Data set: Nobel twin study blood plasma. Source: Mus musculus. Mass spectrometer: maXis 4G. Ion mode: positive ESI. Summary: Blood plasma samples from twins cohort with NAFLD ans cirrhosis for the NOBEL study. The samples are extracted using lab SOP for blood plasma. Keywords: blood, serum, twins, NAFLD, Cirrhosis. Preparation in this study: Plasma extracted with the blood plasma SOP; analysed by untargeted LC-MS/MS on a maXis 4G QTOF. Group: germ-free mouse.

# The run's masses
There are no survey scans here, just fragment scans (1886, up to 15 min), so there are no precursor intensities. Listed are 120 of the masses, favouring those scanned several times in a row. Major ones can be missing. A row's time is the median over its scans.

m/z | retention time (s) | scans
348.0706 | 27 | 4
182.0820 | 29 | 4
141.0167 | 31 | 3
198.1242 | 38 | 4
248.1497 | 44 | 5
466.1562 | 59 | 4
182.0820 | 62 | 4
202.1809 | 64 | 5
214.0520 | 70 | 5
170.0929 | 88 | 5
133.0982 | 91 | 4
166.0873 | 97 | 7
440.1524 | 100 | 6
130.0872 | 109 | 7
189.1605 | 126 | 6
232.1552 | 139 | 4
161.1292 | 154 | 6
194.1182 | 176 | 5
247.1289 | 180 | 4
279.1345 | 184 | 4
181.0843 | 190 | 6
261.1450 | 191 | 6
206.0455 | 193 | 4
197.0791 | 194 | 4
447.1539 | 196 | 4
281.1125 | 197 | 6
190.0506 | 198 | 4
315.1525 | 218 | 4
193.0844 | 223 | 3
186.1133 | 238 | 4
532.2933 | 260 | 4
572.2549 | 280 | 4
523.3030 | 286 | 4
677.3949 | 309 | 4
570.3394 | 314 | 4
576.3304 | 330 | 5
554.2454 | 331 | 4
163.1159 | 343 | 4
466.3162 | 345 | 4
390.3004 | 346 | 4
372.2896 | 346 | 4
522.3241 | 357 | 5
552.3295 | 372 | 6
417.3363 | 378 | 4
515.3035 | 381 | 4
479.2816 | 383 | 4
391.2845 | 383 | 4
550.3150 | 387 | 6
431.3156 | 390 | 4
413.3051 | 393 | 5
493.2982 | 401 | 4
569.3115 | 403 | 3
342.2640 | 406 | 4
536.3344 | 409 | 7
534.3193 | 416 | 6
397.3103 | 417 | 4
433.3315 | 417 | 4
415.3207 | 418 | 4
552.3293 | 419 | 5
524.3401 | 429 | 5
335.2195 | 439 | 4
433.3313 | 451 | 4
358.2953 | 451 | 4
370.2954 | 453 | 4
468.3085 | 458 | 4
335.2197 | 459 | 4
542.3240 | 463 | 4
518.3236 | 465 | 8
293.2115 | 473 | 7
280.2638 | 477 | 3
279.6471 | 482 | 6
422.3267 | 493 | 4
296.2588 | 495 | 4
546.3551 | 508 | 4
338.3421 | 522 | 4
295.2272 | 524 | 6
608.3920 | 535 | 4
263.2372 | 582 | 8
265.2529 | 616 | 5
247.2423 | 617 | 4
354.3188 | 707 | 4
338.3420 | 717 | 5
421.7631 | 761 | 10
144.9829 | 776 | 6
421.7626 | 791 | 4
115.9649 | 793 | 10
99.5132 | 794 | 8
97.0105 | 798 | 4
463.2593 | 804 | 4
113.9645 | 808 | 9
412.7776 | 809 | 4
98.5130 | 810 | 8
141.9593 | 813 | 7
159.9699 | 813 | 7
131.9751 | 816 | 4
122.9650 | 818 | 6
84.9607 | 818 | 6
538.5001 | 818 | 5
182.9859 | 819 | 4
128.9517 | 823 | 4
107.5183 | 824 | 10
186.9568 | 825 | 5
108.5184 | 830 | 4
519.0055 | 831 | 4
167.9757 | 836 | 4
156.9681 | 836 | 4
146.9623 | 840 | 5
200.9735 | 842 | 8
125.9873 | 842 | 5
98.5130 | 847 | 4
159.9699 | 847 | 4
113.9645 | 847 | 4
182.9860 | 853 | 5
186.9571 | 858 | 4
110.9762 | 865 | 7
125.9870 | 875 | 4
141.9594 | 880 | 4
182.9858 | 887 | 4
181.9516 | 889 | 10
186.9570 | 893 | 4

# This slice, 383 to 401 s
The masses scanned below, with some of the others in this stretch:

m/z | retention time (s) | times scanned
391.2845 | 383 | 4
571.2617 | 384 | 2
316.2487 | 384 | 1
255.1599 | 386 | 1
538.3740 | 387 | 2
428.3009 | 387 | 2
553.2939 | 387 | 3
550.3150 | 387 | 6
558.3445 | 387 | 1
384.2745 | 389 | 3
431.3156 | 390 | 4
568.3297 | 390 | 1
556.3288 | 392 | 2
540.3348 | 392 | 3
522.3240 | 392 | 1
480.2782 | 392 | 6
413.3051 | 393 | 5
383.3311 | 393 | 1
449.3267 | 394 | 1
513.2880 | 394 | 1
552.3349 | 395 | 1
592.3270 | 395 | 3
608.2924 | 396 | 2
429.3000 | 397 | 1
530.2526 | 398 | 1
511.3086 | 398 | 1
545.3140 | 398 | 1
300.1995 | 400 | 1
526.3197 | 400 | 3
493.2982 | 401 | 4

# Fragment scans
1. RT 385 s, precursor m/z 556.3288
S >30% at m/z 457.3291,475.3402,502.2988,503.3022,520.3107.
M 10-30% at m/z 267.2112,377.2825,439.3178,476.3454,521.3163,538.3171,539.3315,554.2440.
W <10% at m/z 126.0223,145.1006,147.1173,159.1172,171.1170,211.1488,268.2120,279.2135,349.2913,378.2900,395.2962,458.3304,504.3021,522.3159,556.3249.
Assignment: The ion is C29H50NO7S+. A better scan would help confirm this.

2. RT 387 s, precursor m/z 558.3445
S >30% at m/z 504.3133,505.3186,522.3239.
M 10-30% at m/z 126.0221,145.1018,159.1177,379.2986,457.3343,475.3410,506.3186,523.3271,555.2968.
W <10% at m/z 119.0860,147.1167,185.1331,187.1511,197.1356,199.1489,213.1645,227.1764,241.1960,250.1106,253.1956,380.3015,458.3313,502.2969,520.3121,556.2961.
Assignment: Tentatively CC(CCCC(C)C1CCC2C3C(O)CC4CC(O)CCC4(C)C3CC(O)C12C)C(=O)NCCS(=O)(=O)O or a related isomer (C29H51NO7S, [M+H]+). Confidence 0.52. Class: Steroids and steroid derivatives.
Chance of each structure for C29H51NO7S [M+H]+: CC(CCCC(C)C1CCC2C3C(O)CC4CC(O)CCC4(C)C3CC(O)C12C)C(=O)NCCS(=O)(=O)O: 0.30; CC(CCCC(C)C1CCC2C3C(O)CC4CC(O)CC(O)C4(C)C3CCC12C)C(=O)NCCS(=O)(=O)O: 0.07; not listed: 0.63
Fragment ions: 457.3343: C29H45O4+; 253.1956: C19H25+; 241.1960: C18H25+; 213.1645: C16H21+; 199.1489: C15H19+; 185.1331: C14H17+; 159.1177: C12H15+; 147.1167: C11H15+; 145.1018: C11H13+; 126.0221: C2H8NO3S+; 119.0860: C9H11+

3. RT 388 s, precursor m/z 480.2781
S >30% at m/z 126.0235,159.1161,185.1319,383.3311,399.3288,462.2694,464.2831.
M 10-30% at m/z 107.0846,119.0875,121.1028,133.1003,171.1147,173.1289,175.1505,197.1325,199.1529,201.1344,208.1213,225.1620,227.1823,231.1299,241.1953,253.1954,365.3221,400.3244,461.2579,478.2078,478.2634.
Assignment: The ion is C26H42NO5S+. Possibly formed in the source.

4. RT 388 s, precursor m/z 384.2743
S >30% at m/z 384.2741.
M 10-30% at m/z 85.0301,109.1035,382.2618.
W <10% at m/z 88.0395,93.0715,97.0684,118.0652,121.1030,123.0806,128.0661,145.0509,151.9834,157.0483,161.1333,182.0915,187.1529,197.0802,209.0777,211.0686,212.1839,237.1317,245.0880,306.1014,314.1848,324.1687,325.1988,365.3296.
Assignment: Best ion formula, uncertain: C21H38NO5+.

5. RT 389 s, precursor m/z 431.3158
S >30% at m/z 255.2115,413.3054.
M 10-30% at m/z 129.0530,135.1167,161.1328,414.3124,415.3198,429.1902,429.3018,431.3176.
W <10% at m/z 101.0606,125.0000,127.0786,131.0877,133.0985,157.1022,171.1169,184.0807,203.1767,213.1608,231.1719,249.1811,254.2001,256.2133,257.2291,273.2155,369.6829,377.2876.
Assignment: The ion is C27H43O4+. Confidence 0.99.
Fragment ions: 431.3176: precursor; 413.3054: C27H41O3+; 377.2876: C27H37O+; 257.2291: C19H29+; 255.2115: C19H27+; 171.1169: C13H15+; 161.1328: C12H17+; 157.1022: C12H13+; 135.1167: C10H15+; 101.0606: C5H9O2+

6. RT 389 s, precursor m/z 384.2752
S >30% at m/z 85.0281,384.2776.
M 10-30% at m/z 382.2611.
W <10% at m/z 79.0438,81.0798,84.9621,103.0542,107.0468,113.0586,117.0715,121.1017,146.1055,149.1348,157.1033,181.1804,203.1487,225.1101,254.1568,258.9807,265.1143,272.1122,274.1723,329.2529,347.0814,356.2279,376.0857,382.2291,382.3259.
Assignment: Best ion formula, uncertain: C21H38NO5+.

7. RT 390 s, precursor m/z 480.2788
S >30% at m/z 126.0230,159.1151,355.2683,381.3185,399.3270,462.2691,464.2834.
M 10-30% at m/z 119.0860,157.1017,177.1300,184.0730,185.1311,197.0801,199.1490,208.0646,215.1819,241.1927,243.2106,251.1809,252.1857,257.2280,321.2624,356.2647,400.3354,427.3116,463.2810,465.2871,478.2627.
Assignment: Best ion formula, uncertain: C26H42NO5S+.

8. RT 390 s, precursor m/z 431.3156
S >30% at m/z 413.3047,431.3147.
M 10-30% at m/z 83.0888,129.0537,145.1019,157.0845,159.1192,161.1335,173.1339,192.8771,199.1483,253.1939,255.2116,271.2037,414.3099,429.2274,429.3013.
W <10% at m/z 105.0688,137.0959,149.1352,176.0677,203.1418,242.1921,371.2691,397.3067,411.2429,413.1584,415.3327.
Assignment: The ion is C27H43O4+.

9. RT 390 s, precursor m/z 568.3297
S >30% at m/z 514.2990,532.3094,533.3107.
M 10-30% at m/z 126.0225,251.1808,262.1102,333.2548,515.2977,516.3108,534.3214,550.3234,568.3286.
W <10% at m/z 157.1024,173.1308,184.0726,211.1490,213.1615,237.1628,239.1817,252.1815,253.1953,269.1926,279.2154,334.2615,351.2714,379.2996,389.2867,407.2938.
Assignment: Best ion formula, uncertain: C30H50NO7S+. Confidence 0.53.
Fragment ions: 568.3286: precursor; 550.3234: C30H48NO6S+; 532.3094: C30H46NO5S+; 389.2867: C28H37O+; 379.2996: C27H39O+; 351.2714: C25H35O+; 334.2615: C17H36NO5+; 279.2154: C18H31S+; 269.1926: C19H25O+; 262.1102: C14H16NO4+; 253.1953: C19H25+; 251.1808: C19H23+; 239.1817: C18H23+; 211.1490: C16H19+; 157.1024: C12H13+; 126.0225: C2H8NO3S+

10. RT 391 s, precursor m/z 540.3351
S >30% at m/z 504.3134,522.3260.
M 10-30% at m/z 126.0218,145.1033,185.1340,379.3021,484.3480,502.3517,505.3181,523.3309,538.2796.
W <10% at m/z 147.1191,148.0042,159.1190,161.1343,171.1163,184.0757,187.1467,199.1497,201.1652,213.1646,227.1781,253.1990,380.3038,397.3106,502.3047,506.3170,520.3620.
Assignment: Elutes with scan 2, and the two masses fit one molecule, C29H51NO7S, as [M+H]+ there and [M+H-H2O]+ here. That would make the ion C29H50NO6S+.

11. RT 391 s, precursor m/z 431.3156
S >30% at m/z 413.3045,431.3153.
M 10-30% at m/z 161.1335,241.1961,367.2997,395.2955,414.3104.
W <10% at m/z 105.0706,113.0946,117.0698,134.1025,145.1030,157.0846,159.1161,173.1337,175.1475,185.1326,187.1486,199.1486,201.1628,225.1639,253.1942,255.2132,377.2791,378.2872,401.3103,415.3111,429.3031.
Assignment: The ion is C27H43O4+. A better scan would help confirm this.

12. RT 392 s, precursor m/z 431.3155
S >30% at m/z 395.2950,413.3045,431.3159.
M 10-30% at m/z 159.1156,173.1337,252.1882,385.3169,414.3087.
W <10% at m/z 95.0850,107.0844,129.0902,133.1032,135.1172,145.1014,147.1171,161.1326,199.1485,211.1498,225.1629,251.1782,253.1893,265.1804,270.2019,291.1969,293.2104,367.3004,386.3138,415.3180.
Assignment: The ion is C27H43O4+.

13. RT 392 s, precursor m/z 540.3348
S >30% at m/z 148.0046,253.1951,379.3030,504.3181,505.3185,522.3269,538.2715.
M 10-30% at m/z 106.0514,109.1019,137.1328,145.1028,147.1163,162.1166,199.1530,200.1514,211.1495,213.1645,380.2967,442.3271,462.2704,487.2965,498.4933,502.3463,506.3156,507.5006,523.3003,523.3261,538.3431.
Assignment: Elutes with scan 2, and the two masses fit one molecule, C29H51NO7S, as [M+H]+ there and [M+H-H2O]+ here. The ion is then C29H50NO6S+.
Fragment ions: 522.3269: C29H48NO5S+; 504.3181: C29H46NO4S+; 487.2965: C25H45NO6S+•; 462.2704: C26H40NO4S+; 380.2967: C26H38NO+; 213.1645: C16H21+; 211.1495: C16H19+; 199.1530: C12H23S+; 145.1028: C11H13+; 137.1328: C10H17+; 109.1019: C8H13+; 106.0514: C3H8NO3+

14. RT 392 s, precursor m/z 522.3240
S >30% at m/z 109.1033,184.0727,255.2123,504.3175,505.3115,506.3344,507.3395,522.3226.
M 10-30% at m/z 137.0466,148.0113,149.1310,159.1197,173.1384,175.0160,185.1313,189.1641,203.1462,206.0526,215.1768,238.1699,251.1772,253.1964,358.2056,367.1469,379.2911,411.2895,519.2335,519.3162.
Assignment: Mass differences fit H2O to 504.3175.

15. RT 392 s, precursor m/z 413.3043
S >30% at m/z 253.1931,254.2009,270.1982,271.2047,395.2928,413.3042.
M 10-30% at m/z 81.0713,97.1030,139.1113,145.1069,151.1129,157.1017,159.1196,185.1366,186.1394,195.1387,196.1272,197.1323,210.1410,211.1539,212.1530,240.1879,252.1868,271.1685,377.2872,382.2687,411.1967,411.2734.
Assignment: Small ions: 157.1017 C12H13+, 151.1129 C10H15O+.

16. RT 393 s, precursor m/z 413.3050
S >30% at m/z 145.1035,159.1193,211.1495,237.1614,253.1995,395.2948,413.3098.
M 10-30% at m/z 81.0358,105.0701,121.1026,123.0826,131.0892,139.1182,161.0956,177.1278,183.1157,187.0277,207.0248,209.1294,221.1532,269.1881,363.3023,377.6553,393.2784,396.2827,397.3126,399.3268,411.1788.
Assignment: Best ion formula, uncertain: C27H41O3+.

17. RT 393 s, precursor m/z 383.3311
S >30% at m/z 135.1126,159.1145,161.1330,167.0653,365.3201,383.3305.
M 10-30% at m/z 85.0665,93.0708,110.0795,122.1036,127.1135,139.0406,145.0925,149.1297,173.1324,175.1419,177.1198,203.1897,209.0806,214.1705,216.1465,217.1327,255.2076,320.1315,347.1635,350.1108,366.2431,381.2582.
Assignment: Best ion formula, uncertain: C27H43O+. Some main peaks are unassigned, so the spectrum may be mixed.

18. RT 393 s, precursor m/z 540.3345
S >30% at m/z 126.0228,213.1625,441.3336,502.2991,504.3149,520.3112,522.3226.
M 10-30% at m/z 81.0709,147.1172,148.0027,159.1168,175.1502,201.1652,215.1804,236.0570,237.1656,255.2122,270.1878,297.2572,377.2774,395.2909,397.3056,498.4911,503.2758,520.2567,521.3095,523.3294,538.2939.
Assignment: Elutes with scan 2, and the two masses fit one molecule, C29H51NO7S, as [M+H]+ there and [M+H-H2O]+ here. That would make the ion C29H50NO6S+.

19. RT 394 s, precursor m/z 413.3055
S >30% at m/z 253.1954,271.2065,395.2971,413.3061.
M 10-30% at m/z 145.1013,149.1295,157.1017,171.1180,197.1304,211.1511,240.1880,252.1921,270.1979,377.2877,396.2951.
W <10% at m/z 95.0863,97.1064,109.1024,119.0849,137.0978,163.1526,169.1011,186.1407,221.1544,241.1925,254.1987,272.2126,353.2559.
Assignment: The ion is C27H41O3+. Confidence 1.00. Class: Steroids and steroid derivatives.
Fragment ions: 413.3061: precursor; 395.2971: C27H39O2+; 377.2877: C27H37O+; 271.2065: C19H27O+; 270.1979: C19H26O+•; 253.1954: C19H25+; 240.1880: C18H24+•; 221.1544: C14H21O2+; 186.1407: C14H18+•; 171.1180: C13H15+; 157.1017: C12H13+; 145.1013: C11H13+; 137.0978: C9H13O+; 109.1024: C8H13+; 95.0863: C7H11+

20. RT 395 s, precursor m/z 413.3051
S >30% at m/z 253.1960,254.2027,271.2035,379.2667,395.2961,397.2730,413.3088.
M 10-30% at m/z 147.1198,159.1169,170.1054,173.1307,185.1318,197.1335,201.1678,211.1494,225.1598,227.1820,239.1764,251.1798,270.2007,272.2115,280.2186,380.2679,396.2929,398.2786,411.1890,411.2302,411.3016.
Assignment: The ion is C27H41O3+.

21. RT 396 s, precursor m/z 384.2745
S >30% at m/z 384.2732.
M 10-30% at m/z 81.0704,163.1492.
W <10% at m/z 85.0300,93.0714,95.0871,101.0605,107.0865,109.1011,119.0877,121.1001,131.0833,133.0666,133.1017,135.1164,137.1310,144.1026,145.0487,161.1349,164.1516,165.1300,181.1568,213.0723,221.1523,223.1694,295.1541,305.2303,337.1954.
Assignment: Small ions: 163.1492 C12H19+, 133.1017 C10H13+, 109.1011 C8H13+, 107.0865 C8H11+, 101.0605 C5H9O2+, 81.0704 C6H9+.

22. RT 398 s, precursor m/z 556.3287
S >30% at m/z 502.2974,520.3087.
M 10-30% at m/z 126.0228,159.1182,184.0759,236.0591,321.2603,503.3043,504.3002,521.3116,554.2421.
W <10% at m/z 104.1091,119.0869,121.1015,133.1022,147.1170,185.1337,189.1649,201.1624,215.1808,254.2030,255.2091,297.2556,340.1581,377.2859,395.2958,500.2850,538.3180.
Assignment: Best ion formula, uncertain: C29H50NO7S+. A better scan would help confirm this. Confidence 0.76.
Fragment ions: 503.3043: C26H47O7S+; 502.2974: C26H46O7S+•; 395.2958: C27H39O2+; 377.2859: C27H37O+; 340.1581: C17H26NO4S+; 236.0591: C8H14NO5S+; 215.1808: C16H23+; 189.1649: C14H21+; 185.1337: C14H17+; 184.0759: C12H10NO+; 159.1182: C12H15+; 147.1170: C11H15+; 133.1022: C10H13+; 126.0228: C2H8NO3S+; 121.1015: C9H13+; 119.0869: C9H11+

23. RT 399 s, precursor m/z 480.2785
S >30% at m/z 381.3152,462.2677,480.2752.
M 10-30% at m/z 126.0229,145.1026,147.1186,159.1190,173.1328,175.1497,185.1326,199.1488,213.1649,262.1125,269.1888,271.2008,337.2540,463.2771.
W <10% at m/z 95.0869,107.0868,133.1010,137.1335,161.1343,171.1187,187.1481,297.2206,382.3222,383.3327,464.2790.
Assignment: The ion is C26H42NO5S+. Confidence 0.99. Class: Steroids and steroid derivatives.
Fragment ions: 480.2752: precursor; 463.2771: C26H41NO4S+•; 462.2677: C26H40NO4S+; 337.2540: C24H33O+; 262.1125: C11H20NO4S+; 213.1649: C16H21+; 199.1488: C15H19+; 185.1326: C14H17+; 175.1497: C13H19+; 173.1328: C13H17+; 171.1187: C13H15+; 161.1343: C12H17+; 147.1186: C11H15+; 145.1026: C11H13+; 137.1335: C10H17+; 133.1010: C10H13+; 126.0229: C2H8NO3S+; 107.0868: C8H11+; 95.0869: C7H11+

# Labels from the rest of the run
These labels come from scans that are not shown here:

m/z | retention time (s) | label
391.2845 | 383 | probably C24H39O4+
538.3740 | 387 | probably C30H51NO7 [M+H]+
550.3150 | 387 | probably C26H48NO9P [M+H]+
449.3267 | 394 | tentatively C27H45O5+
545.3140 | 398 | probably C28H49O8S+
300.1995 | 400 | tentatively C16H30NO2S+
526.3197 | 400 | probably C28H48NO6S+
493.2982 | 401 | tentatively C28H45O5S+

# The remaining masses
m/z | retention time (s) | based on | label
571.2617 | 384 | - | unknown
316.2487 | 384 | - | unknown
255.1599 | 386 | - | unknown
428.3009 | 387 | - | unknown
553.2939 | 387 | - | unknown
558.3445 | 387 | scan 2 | tentatively CC(CCCC(C)C1CCC2C3C(O)CC4CC(O)CCC4(C)C3CC(O)C12C)C(=O)NCCS(=O)(=O)O or an isomer, C29H51NO7S [M+H]+
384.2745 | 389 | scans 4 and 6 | tentatively C21H38NO5+
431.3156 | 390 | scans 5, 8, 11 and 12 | C27H43O4+
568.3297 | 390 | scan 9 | tentatively C30H50NO7S+
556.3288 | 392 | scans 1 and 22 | probably C29H50NO7S+
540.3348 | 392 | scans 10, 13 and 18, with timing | probably [M+H-H2O]+ of the molecule that gives 558.3445 (C29H51NO7S)
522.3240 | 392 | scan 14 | unknown
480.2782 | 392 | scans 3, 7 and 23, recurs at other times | probably C26H42NO5S+ (perhaps background, or a peak's tail)
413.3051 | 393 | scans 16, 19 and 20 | tentatively C27H41O3+
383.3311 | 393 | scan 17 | tentatively C27H43O+ (the spectrum may be mixed)
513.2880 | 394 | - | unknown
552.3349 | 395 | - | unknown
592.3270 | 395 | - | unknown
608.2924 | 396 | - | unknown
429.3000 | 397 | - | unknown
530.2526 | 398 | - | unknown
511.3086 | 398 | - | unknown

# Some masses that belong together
- At 387 s, 2 masses probably come from one molecule, tentatively CC(CCCC(C)C1CCC2C3C(O)CC4CC(O)CCC4(C)C3CC(O)C12C)C(=O)NCCS(=O)(=O)O or an isomer (C29H51NO7S): 558.3445 [M+H]+ and 540.3348 [M+H-H2O]+.